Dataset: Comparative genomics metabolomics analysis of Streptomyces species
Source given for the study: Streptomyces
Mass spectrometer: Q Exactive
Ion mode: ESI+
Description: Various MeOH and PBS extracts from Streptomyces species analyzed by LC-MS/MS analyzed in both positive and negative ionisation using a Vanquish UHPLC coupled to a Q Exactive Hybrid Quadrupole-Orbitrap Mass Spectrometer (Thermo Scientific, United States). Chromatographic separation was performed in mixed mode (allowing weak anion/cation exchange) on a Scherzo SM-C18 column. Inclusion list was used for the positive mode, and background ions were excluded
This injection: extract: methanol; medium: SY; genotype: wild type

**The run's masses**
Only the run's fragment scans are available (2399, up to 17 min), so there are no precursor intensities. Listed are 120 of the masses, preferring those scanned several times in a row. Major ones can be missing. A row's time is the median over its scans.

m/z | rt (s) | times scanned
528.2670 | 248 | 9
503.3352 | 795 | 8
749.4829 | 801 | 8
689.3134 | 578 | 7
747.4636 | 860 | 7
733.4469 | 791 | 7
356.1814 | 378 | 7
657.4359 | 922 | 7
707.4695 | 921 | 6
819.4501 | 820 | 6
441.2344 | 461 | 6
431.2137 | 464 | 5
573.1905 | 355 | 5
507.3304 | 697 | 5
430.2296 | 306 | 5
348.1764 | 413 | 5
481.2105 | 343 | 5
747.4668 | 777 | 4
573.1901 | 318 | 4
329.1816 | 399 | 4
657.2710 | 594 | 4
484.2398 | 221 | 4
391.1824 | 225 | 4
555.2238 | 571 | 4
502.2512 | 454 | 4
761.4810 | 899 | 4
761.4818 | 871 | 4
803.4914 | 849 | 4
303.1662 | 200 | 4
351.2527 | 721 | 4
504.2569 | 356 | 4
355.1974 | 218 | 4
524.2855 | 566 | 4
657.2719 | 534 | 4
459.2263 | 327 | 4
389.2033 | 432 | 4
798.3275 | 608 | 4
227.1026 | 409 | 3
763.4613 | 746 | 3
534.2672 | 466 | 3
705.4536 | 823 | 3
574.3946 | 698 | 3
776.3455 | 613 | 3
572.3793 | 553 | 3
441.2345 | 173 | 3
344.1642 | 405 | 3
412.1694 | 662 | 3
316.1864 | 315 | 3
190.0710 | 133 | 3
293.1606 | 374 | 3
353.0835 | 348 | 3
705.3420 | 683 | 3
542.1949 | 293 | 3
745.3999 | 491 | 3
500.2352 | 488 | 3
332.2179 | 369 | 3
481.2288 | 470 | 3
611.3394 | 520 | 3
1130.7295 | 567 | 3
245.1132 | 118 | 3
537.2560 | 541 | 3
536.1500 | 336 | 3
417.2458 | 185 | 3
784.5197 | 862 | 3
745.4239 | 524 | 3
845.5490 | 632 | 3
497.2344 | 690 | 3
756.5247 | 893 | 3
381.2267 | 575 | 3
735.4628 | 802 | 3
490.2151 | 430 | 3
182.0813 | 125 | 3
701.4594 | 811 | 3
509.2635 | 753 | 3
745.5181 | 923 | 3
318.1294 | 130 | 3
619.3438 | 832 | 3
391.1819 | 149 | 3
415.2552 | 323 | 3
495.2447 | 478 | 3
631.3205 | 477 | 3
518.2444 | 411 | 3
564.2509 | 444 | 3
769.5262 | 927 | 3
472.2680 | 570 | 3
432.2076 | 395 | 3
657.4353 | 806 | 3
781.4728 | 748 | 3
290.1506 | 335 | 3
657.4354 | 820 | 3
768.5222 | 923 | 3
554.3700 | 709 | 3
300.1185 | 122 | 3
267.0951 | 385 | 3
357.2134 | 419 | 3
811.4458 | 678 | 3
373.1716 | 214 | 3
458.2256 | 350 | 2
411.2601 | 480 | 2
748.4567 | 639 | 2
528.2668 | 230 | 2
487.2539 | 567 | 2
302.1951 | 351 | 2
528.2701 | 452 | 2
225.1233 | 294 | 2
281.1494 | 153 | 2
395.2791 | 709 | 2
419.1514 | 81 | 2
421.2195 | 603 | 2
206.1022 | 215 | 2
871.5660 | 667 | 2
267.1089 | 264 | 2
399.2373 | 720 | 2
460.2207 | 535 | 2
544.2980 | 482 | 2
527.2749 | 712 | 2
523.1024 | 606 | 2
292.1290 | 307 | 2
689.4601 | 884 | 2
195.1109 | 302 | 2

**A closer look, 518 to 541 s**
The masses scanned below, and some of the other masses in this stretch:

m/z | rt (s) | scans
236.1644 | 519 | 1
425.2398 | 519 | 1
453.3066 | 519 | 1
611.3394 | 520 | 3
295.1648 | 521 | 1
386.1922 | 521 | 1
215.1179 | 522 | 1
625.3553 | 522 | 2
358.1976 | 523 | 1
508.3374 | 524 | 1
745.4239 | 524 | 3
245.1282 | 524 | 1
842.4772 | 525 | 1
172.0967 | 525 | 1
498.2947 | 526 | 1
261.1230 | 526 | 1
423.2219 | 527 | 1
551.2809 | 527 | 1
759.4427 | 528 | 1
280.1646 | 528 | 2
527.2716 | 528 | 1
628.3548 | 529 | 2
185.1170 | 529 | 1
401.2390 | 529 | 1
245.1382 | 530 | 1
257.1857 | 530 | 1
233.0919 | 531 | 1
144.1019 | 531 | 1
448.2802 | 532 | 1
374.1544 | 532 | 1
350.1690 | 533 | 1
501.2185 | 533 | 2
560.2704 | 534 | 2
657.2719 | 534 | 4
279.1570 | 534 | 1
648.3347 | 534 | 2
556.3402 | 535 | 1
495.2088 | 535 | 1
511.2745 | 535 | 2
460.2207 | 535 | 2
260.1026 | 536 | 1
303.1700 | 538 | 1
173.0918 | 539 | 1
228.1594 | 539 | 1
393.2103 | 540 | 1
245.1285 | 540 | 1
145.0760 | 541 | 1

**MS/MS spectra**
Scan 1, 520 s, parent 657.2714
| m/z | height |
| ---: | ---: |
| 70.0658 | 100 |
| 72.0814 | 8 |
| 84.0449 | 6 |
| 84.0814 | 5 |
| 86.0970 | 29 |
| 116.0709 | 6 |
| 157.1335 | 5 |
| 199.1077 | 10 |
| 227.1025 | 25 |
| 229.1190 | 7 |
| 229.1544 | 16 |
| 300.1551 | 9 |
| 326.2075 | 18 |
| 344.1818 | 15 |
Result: Tentative composition C27H41N6O13+. The call may need more than this one scan. Confidence 0.63.
Peak formulas, by exact mass:
- m/z 70.0658 C4H8N+
- m/z 72.0814 C4H10N+
- m/z 84.0449 C4H6NO+
- m/z 84.0814 C5H10N+
- m/z 86.0970 C5H12N+
- m/z 116.0709 C5H10NO2+
- m/z 157.1335 C8H17N2O+
- m/z 199.1077 C9H15N2O3+
- m/z 227.1025 C10H15N2O4+
- m/z 229.1190 C10H17N2O4+
- m/z 229.1544 C11H21N2O3+
- m/z 300.1551 C13H22N3O5+
- m/z 326.2075 C16H28N3O4+
- m/z 344.1818 C15H26N3O6+

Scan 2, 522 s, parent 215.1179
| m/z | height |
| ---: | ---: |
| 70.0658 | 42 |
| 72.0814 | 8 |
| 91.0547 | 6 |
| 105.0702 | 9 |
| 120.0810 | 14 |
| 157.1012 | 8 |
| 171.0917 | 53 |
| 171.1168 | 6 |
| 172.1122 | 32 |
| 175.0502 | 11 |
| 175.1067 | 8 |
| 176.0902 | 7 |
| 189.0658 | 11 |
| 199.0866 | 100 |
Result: Likely formula C13H14N2O ([M+H]+, ion C13H15N2O+). Confidence 0.87.
Candidates for C13H14N2O [M+H]+, with the chance of each:
- harmaline, COc1ccc2c3c([nH]c2c1)C(C)=NCC3, p=25%
- something else, p=75%
Peak formulas, by exact mass:
- m/z 70.0658 C4H8N+
- m/z 72.0814 C4H10N+
- m/z 91.0547 C7H7+
- m/z 105.0702 C8H9+
- m/z 120.0810 C8H10N+ (C5H5NO lost)
- m/z 157.1012 C12H13+ (CH2N2O lost)
- m/z 171.0917 C11H11N2+ (C2H4O lost)
- m/z 172.1122 C12H14N+ (HNCO lost)
- m/z 199.0866 C12H11N2O+ (CH4 lost)

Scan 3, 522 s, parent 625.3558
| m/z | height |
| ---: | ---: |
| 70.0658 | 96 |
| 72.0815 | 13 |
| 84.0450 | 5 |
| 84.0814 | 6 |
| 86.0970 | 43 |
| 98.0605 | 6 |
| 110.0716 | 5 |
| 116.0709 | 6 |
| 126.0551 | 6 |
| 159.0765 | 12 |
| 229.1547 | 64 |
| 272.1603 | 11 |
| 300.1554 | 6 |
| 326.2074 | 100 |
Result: The ion is C29H49N6O9+. Confidence 0.99.
Peak formulas, by exact mass:
- m/z 70.0658 C4H8N+
- m/z 72.0815 C4H10N+
- m/z 84.0450 C4H6NO+
- m/z 84.0814 C5H10N+
- m/z 86.0970 C5H12N+
- m/z 98.0605 C5H8NO+
- m/z 110.0716 C5H8N3+
- m/z 116.0709 C5H10NO2+
- m/z 126.0551 C6H8NO2+
- m/z 159.0765 C6H11N2O3+
- m/z 229.1547 C11H21N2O3+
- m/z 272.1603 C12H22N3O4+
- m/z 300.1554 C13H22N3O5+
- m/z 326.2074 C16H28N3O4+

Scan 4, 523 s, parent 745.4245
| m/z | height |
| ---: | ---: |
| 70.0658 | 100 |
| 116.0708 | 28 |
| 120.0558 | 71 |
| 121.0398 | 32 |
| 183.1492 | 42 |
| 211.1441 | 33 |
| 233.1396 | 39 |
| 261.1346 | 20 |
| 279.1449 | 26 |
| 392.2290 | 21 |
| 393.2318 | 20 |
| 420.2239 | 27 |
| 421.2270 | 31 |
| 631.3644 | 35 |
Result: Likely formula C36H56N8O9 ([M+H]+, ion C36H57N8O9+). Confidence 0.79.
Peak formulas, by exact mass:
- m/z 70.0658 C4H8N+
- m/z 116.0708 C5H10NO2+
- m/z 120.0558 C6H6N3+
- m/z 121.0398 C6H5N2O+
- m/z 183.1492 C10H19N2O+
- m/z 211.1441 C11H19N2O2+

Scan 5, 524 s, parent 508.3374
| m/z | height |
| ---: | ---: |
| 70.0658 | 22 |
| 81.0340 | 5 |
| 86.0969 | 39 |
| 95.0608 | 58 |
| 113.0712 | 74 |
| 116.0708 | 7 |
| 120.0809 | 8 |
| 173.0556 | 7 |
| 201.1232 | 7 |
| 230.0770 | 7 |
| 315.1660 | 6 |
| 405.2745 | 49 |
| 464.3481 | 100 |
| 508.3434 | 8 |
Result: Tentative composition C27H46N3O6+. Confidence 0.55.
Peak formulas, by exact mass:
- m/z 70.0658 C4H8N+
- m/z 81.0340 C5H5O+
- m/z 86.0969 C5H12N+
- m/z 95.0608 C5H7N2+
- m/z 113.0712 C5H9N2O+
- m/z 116.0708 C5H10NO2+
- m/z 120.0809 C8H10N+
- m/z 173.0556 C6H9N2O4+
- m/z 201.1232 C9H17N2O3+
- m/z 230.0770 C8H12N3O5+
- m/z 405.2745 C23H37N2O4+
- m/z 464.3481 C26H46N3O4+ (CO2 lost)
- m/z 508.3434 precursor

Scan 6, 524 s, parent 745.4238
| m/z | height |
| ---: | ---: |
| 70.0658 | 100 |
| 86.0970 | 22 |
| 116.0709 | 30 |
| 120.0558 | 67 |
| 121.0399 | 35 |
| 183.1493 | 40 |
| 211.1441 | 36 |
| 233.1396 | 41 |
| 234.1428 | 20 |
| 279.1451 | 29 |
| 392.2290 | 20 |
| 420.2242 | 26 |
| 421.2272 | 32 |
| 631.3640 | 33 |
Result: Likely formula C36H56N8O9 ([M+H]+, ion C36H57N8O9+). Confidence 0.79.
Peak formulas, by exact mass:
- m/z 70.0658 C4H8N+
- m/z 86.0970 C5H12N+
- m/z 116.0709 C5H10NO2+
- m/z 120.0558 C6H6N3+
- m/z 121.0399 C6H5N2O+
- m/z 183.1493 C10H19N2O+
- m/z 211.1441 C11H19N2O2+

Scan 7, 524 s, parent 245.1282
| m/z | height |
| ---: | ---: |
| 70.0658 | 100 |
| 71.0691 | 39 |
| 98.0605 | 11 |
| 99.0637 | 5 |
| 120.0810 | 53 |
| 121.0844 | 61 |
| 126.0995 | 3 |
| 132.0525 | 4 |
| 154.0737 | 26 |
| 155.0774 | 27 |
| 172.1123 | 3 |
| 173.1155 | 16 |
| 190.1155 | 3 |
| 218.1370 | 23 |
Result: [M+H]+ of C14H16N2O2; probably cyclo(L-Phe-D-Pro), O=C1NC(Cc2ccccc2)C(=O)N2CCCC12 or a near isomer. Confidence 0.88. Class: Carboxylic acids and derivatives.
Peak formulas, by exact mass:
- m/z 70.0658 C4H8N+
- m/z 98.0605 C5H8NO+
- m/z 120.0810 C8H10N+
- m/z 154.0737 C7H10N2O2+•

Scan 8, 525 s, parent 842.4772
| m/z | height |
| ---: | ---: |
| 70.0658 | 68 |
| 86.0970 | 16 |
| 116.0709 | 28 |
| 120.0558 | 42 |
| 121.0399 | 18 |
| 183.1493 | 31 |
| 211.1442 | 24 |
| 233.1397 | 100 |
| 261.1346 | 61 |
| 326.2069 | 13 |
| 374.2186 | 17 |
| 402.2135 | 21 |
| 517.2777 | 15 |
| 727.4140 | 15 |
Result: Fragments with one fitting formula: 120.0558 C6H6N3+, 116.0709 C5H10NO2+, 86.0970 C5H12N+.

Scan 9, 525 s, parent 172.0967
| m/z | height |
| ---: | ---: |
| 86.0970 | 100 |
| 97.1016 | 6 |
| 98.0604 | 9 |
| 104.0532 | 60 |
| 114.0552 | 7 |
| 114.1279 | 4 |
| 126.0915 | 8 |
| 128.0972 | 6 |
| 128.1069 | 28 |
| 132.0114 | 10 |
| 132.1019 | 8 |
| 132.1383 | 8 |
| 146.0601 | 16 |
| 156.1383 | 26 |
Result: The ion is C8H14NO3+. Confidence 0.99.
Peak formulas, by exact mass:
- m/z 86.0970 C5H12N+ (C3H2O3 lost)
- m/z 97.1016 C7H13+ (CHNO3 lost)
- m/z 98.0604 C5H8NO+ (C3H6O2 lost)
- m/z 114.0552 C5H8NO2+ (C3H6O lost)
- m/z 126.0915 C7H12NO+ (CH2O2 lost)
- m/z 128.1069 C7H14NO+ (CO2 lost)

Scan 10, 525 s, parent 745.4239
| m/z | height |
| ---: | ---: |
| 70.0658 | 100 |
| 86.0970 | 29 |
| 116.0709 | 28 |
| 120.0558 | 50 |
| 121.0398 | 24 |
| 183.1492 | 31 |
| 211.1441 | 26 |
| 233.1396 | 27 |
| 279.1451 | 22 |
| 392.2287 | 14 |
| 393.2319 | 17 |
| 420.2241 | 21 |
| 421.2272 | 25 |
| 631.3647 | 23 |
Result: Likely formula C36H56N8O9 ([M+H]+, ion C36H57N8O9+). Confidence 0.79.
Peak formulas, by exact mass:
- m/z 70.0658 C4H8N+
- m/z 86.0970 C5H12N+
- m/z 116.0709 C5H10NO2+
- m/z 120.0558 C6H6N3+
- m/z 121.0398 C6H5N2O+
- m/z 183.1492 C10H19N2O+
- m/z 211.1441 C11H19N2O2+
- m/z 392.2287 C18H34NO8+

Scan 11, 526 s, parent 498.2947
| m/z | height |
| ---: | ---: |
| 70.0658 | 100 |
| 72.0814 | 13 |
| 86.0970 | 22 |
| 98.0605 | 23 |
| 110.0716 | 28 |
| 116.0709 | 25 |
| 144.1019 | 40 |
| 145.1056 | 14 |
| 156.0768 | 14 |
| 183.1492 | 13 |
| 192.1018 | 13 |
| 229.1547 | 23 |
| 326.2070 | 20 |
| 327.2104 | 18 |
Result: Fragments with one fitting formula: 156.0768 C6H10N3O2+, 144.1019 C7H14NO2+, 116.0709 C5H10NO2+, 110.0716 C5H8N3+, 98.0605 C5H8NO+, 86.0970 C5H12N+.

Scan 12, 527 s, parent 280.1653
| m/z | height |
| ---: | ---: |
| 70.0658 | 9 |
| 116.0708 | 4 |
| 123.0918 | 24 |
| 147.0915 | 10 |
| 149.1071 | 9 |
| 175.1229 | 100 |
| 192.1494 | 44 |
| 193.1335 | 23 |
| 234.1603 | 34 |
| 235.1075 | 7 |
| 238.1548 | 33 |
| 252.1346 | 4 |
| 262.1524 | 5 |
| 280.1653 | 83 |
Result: Likely formula C14H21N3O3 ([M+H]+, ion C14H22N3O3+). Confidence 0.83. Class: Carboxylic acids and derivatives.
Peak formulas, by exact mass:
- m/z 70.0658 C4H8N+
- m/z 116.0708 C5H10NO2+
- m/z 123.0918 C7H11N2+
- m/z 147.0915 C9H11N2+
- m/z 149.1071 C9H13N2+
- m/z 175.1229 C11H15N2+
- m/z 192.1494 C11H18N3+ (C3H4O3 lost)
- m/z 193.1335 C11H17N2O+ (C3H5NO2 lost)
- m/z 234.1603 C13H20N3O+ (CH2O2 lost)
- m/z 235.1075 C12H15N2O3+ (C2H7N lost)
- m/z 238.1548 C12H20N3O2+ (C2H2O lost)
- m/z 252.1346 C12H18N3O3+ (C2H4 lost)
- m/z 280.1653 precursor

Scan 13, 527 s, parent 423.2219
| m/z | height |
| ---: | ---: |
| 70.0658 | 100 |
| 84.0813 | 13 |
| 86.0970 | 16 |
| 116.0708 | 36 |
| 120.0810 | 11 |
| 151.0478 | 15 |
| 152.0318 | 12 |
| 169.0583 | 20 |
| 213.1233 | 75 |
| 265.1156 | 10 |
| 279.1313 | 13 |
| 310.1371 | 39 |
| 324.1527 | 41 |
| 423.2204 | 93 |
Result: Tentative composition C18H32N4NaO6+. A better scan would help confirm this. Confidence 0.83.
Peak formulas, by exact mass:
- m/z 70.0658 C4H8N+
- m/z 84.0813 C5H10N+
- m/z 86.0970 C5H12N+
- m/z 116.0708 C5H10NO2+
- m/z 120.0810 C8H10N+
- m/z 151.0478 C5H8N2NaO2+
- m/z 152.0318 C5H7NNaO3+
- m/z 169.0583 C5H10N2NaO3+
- m/z 213.1233 C10H17N2O3+
- m/z 310.1371 C12H21N3NaO5+
- m/z 324.1527 C13H23N3NaO5+ (C5H9NO lost)
- m/z 423.2204 precursor

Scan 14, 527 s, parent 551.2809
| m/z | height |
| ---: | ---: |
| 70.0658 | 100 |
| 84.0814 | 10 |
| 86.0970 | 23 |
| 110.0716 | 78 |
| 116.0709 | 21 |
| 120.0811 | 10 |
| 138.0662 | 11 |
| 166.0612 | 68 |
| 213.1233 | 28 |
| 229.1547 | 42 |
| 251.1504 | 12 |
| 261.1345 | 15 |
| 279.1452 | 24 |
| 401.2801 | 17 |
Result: Fragments with one fitting formula: 138.0662 C6H8N3O+, 120.0811 C8H10N+, 116.0709 C5H10NO2+, 110.0716 C5H8N3+, 86.0970 C5H12N+, 84.0814 C5H10N+.

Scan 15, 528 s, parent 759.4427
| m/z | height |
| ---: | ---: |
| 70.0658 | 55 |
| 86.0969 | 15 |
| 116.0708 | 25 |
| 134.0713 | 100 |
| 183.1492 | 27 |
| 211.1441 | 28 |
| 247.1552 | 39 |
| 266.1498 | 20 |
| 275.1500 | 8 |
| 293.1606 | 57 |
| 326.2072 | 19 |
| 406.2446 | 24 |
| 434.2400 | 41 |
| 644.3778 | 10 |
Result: Fragments with one fitting formula: 134.0713 C7H8N3+, 116.0708 C5H10NO2+, 86.0969 C5H12N+.

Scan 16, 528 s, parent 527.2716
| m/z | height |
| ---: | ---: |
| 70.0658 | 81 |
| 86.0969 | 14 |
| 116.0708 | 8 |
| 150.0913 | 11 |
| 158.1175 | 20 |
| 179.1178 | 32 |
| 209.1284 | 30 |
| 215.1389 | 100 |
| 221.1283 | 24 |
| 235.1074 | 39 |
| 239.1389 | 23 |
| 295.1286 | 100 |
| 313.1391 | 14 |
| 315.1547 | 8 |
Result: Fragments with one fitting formula: 158.1175 C8H16NO2+, 150.0913 C9H12NO+, 116.0708 C5H10NO2+, 86.0969 C5H12N+.

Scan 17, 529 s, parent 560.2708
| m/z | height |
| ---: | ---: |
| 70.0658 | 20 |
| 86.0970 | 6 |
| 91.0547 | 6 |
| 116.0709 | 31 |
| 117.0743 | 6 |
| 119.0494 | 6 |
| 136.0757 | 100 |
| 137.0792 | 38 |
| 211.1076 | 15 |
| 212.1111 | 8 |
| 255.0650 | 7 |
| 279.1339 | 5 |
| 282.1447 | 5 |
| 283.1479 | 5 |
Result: Tentative composition C27H38N5O8+. Another ion of the same compound would help confirm this. Confidence 0.53.
Peak formulas, by exact mass:
- m/z 70.0658 C4H8N+
- m/z 86.0970 C5H12N+
- m/z 91.0547 C7H7+
- m/z 116.0709 C5H10NO2+
- m/z 119.0494 C8H7O+
- m/z 136.0757 C8H10NO+
- m/z 211.1076 C10H15N2O3+
- m/z 255.0650 C15H11O4+
- m/z 279.1339 C14H19N2O4+
- m/z 282.1447 C13H20N3O4+
- m/z 283.1479 C22H19+

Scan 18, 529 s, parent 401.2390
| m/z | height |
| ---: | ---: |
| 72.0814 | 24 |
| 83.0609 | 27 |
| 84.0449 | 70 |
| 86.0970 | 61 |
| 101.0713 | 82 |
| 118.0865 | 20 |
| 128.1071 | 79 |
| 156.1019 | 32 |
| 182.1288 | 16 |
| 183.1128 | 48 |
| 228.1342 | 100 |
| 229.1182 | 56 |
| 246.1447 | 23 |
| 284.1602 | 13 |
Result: The ion is C18H33N4O6+. Confidence 1.00.
Peak formulas, by exact mass:
- m/z 72.0814 C4H10N+
- m/z 83.0609 C4H7N2+
- m/z 84.0449 C4H6NO+
- m/z 86.0970 C5H12N+
- m/z 101.0713 C4H9N2O+
- m/z 118.0865 C5H12NO2+
- m/z 128.1071 C7H14NO+
- m/z 156.1019 C8H14NO2+
- m/z 182.1288 C9H16N3O+
- m/z 183.1128 C9H15N2O2+
- m/z 228.1342 C10H18N3O3+
- m/z 229.1182 C10H17N2O4+
- m/z 246.1447 C10H20N3O4+
- m/z 284.1602 C13H22N3O4+

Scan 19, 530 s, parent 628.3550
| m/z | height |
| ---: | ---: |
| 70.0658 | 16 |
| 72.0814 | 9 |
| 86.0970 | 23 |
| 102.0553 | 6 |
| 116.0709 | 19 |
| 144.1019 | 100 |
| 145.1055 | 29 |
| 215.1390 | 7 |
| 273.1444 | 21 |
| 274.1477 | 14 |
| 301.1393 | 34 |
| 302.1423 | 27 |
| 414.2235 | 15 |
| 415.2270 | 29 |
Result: Likely formula C29H49N5O10 ([M+H]+, ion C29H50N5O10+). Confidence 0.98. Class: Carboxylic acids and derivatives.
Peak formulas, by exact mass:
- m/z 70.0658 C4H8N+
- m/z 72.0814 C4H10N+
- m/z 86.0970 C5H12N+
- m/z 102.0553 C4H8NO2+
- m/z 116.0709 C5H10NO2+
- m/z 144.1019 C7H14NO2+
- m/z 215.1390 C10H19N2O3+
- m/z 273.1444 C12H21N2O5+
- m/z 274.1477 C19H18N2+•
- m/z 301.1393 C13H21N2O6+
- m/z 302.1423 C20H18N2O+•
- m/z 414.2235 C19H32N3O7+

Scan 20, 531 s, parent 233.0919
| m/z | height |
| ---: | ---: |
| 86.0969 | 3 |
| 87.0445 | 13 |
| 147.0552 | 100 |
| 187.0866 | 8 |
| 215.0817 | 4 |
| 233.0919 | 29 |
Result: Likely formula C12H12N2O3 ([M+H]+, ion C12H13N2O3+). Confidence 0.95. Class: Diazanaphthalenes.
Candidates for C12H12N2O3 [M+H]+, with the chance of each:
- 4-(4-oxoquinazolin-3-yl)butanoic acid, O=C(O)CCCn1cnc2ccccc2c1=O, p=48%
- Oxabetrinil, N#CC(=NOCC1OCCO1)c1ccccc1, p=7%
- something else, p=45%
Peak formulas, by exact mass:
- m/z 87.0445 C4H7O2+
- m/z 147.0552 C8H7N2O+ (C4H6O2 lost)
- m/z 187.0866 C11H11N2O+ (CH2O2 lost)
- m/z 233.0919 precursor

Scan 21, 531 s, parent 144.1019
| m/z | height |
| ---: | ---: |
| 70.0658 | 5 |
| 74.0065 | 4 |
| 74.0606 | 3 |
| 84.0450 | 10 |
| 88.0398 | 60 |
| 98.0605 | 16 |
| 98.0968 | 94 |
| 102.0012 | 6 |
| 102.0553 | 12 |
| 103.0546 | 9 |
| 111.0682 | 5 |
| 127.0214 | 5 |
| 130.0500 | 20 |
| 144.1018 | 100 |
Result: The ion is C7H14NO2+. Confidence 1.00. Class: Carboxylic acids and derivatives.
Peak formulas, by exact mass:
- m/z 70.0658 C4H8N+ (C3H6O2 lost)
- m/z 84.0450 C4H6NO+ (C3H8O lost)
- m/z 88.0398 C3H6NO2+ (C4H8 lost)
- m/z 98.0605 C5H8NO+ (C2H6O lost)
- m/z 98.0968 C6H12N+ (CH2O2 lost)
- m/z 102.0553 C4H8NO2+ (C3H6 lost)
- m/z 144.1018 precursor

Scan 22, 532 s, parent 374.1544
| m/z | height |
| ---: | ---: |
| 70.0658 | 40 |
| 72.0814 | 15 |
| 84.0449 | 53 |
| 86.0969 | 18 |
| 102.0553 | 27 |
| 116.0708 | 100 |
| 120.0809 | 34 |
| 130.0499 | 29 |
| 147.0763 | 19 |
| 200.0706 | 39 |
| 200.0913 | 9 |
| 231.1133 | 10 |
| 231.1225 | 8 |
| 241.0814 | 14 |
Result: Fragments with one fitting formula: 147.0763 C5H11N2O3+, 130.0499 C5H8NO3+, 120.0809 C8H10N+, 116.0708 C5H10NO2+, 102.0553 C4H8NO2+, 86.0969 C5H12N+, 84.0449 C4H6NO+.

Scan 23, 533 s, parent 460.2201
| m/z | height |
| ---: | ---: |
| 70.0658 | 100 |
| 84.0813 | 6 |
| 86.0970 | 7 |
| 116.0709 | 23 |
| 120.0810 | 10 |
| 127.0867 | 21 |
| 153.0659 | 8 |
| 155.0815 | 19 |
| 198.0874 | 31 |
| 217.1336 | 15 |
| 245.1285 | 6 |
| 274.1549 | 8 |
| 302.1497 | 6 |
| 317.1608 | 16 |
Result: Fragments with one fitting formula: 155.0815 C7H11N2O2+, 153.0659 C7H9N2O2+, 127.0867 C6H11N2O+, 120.0810 C8H10N+, 116.0709 C5H10NO2+, 86.0970 C5H12N+, 84.0813 C5H10N+.

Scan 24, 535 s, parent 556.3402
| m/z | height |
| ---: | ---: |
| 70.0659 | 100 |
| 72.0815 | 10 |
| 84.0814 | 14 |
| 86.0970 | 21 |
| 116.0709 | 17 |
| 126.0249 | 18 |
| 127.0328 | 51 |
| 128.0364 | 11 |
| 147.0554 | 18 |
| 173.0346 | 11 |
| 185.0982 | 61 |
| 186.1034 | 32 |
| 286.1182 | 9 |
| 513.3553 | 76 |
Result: Fragments with one fitting formula: 116.0709 C5H10NO2+, 86.0970 C5H12N+, 84.0814 C5H10N+.

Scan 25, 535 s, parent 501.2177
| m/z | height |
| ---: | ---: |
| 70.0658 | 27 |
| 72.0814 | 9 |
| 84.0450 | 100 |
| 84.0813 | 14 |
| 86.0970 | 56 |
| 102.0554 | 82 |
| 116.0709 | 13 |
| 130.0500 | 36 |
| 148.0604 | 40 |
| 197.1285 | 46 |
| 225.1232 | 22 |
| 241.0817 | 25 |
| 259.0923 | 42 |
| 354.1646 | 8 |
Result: Likely formula C21H32N4O10 ([M+H]+, ion C21H33N4O10+). Confidence 0.87.
Candidates for C21H32N4O10 [M+H]+, with the chance of each:
- CC(C)CC(NC(=O)C1CCC(=O)N1)C(=O)NC(CCC(=O)O)C(=O)NC(CCC(=O)O)C(=O)O (in silico), p=13%
- CCC(C)C(NC(=O)C1CCC(=O)N1)C(=O)NC(CCC(=O)O)C(=O)NC(CCC(=O)O)C(=O)O (in silico), p=5%
- something else, p=82%
Peak formulas, by exact mass:
- m/z 70.0658 C4H8N+
- m/z 72.0814 C4H10N+
- m/z 84.0450 C4H6NO+
- m/z 84.0813 C5H10N+
- m/z 86.0970 C5H12N+
- m/z 102.0554 C4H8NO2+
- m/z 116.0709 C5H10NO2+
- m/z 130.0500 C5H8NO3+
- m/z 148.0604 C5H10NO4+
- m/z 197.1285 C10H17N2O2+
- m/z 225.1232 C11H17N2O3+
- m/z 241.0817 C10H13N2O5+
- m/z 259.0923 C10H15N2O6+

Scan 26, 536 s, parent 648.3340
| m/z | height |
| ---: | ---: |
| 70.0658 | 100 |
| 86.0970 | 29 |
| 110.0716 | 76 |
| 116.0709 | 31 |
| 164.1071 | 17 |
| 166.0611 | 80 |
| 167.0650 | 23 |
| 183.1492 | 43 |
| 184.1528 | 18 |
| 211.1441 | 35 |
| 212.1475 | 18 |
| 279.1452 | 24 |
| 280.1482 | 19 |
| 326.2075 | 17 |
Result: Tentative composition C30H46N7O9+. The call may need more than this one scan. Confidence 0.67.
Candidates for C30H45N7O9 [M+H]+, with the chance of each:
- CC(C)C(NC(=O)C(N)CC(N)=O)C(=O)NCC(=O)NC(C(=O)N1CCCC1C(=O)NC(Cc1ccc(O)cc1)C(=O)O)C(C)C (in silico), p=14%
- something else, p=86%
Peak formulas, by exact mass:
- m/z 70.0658 C4H8N+
- m/z 86.0970 C5H12N+
- m/z 110.0716 C5H8N3+
- m/z 116.0709 C5H10NO2+
- m/z 164.1071 C10H14NO+
- m/z 166.0611 C7H8N3O2+
- m/z 183.1492 C10H19N2O+
- m/z 211.1441 C11H19N2O2+
- m/z 326.2075 C16H28N3O4+

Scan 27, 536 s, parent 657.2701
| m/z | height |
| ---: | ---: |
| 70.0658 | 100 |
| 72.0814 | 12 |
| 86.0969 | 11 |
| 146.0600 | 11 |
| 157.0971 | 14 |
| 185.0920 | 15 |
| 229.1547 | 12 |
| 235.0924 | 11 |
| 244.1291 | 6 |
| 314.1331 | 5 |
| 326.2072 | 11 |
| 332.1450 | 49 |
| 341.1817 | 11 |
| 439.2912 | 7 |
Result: Tentative composition C27H41N6O13+. Confidence 0.52.
Peak formulas, by exact mass:
- m/z 70.0658 C4H8N+
- m/z 72.0814 C4H10N+
- m/z 86.0969 C5H12N+
- m/z 146.0600 C9H8NO+
- m/z 157.0971 C7H13N2O2+
- m/z 185.0920 C8H13N2O3+
- m/z 229.1547 C11H21N2O3+
- m/z 235.0924 C8H15N2O6+
- m/z 244.1291 C10H18N3O4+
- m/z 326.2072 C16H28N3O4+

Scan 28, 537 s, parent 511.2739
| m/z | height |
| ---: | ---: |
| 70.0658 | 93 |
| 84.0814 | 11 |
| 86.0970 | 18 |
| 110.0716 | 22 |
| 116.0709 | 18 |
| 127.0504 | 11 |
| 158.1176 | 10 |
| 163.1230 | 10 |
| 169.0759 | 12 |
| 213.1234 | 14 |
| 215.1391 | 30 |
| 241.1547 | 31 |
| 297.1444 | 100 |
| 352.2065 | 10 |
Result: Fragments with one fitting formula: 163.1230 C10H15N2+, 158.1176 C8H16NO2+, 127.0504 C5H7N2O2+, 116.0709 C5H10NO2+, 110.0716 C5H8N3+, 86.0970 C5H12N+, 84.0814 C5H10N+.

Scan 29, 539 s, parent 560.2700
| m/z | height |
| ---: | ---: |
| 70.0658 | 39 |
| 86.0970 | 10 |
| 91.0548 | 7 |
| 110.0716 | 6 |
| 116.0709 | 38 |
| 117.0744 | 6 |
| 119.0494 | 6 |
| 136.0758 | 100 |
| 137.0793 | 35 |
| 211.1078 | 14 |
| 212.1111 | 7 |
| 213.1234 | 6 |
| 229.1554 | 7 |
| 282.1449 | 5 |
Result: Fragments with one fitting formula: 136.0758 C8H10NO+, 116.0709 C5H10NO2+, 110.0716 C5H8N3+, 91.0548 C7H7+, 86.0970 C5H12N+.

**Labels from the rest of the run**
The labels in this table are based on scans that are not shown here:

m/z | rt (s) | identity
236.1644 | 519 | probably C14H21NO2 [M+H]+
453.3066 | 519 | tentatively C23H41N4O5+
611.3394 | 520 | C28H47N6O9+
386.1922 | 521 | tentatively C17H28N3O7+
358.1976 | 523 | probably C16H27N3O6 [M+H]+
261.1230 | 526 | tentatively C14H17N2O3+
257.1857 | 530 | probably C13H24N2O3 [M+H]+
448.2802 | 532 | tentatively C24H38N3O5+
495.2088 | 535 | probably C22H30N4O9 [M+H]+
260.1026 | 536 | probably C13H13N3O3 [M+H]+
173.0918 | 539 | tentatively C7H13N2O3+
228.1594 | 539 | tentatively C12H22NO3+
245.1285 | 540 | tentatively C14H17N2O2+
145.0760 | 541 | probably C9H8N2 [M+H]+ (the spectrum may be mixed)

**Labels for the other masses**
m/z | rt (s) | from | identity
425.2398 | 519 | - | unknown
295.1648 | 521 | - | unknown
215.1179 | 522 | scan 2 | probably C13H14N2O [M+H]+
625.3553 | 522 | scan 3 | C29H49N6O9+
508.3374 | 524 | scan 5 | tentatively C27H46N3O6+
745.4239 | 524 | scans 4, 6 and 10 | probably C36H56N8O9 [M+H]+
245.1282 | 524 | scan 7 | likely cyclo(L-Phe-D-Pro) or an isomer, C14H16N2O2 [M+H]+
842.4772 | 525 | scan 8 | unknown
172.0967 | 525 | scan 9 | C8H14NO3+
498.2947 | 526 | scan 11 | unknown
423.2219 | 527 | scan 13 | tentatively C18H32N4NaO6+
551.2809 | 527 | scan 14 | unknown
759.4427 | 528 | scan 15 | unknown
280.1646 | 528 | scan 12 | probably C14H21N3O3 [M+H]+
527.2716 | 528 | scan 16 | unknown
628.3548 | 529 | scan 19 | probably C29H49N5O10 [M+H]+
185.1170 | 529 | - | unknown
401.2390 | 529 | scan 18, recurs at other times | C18H33N4O6+ (perhaps background, or a peak's tail)
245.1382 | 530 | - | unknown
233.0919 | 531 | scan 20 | probably C12H12N2O3 [M+H]+
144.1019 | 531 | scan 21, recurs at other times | C7H14NO2+ (perhaps background, or a peak's tail)
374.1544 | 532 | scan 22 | unknown
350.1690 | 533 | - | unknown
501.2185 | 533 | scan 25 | probably C21H32N4O10 [M+H]+
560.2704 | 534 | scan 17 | tentatively C27H38N5O8+
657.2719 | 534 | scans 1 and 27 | tentatively C27H41N6O13+
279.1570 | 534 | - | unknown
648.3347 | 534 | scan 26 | tentatively C30H46N7O9+
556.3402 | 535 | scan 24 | unknown
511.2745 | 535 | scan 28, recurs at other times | unknown (perhaps background, or a peak's tail)
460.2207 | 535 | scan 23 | unknown
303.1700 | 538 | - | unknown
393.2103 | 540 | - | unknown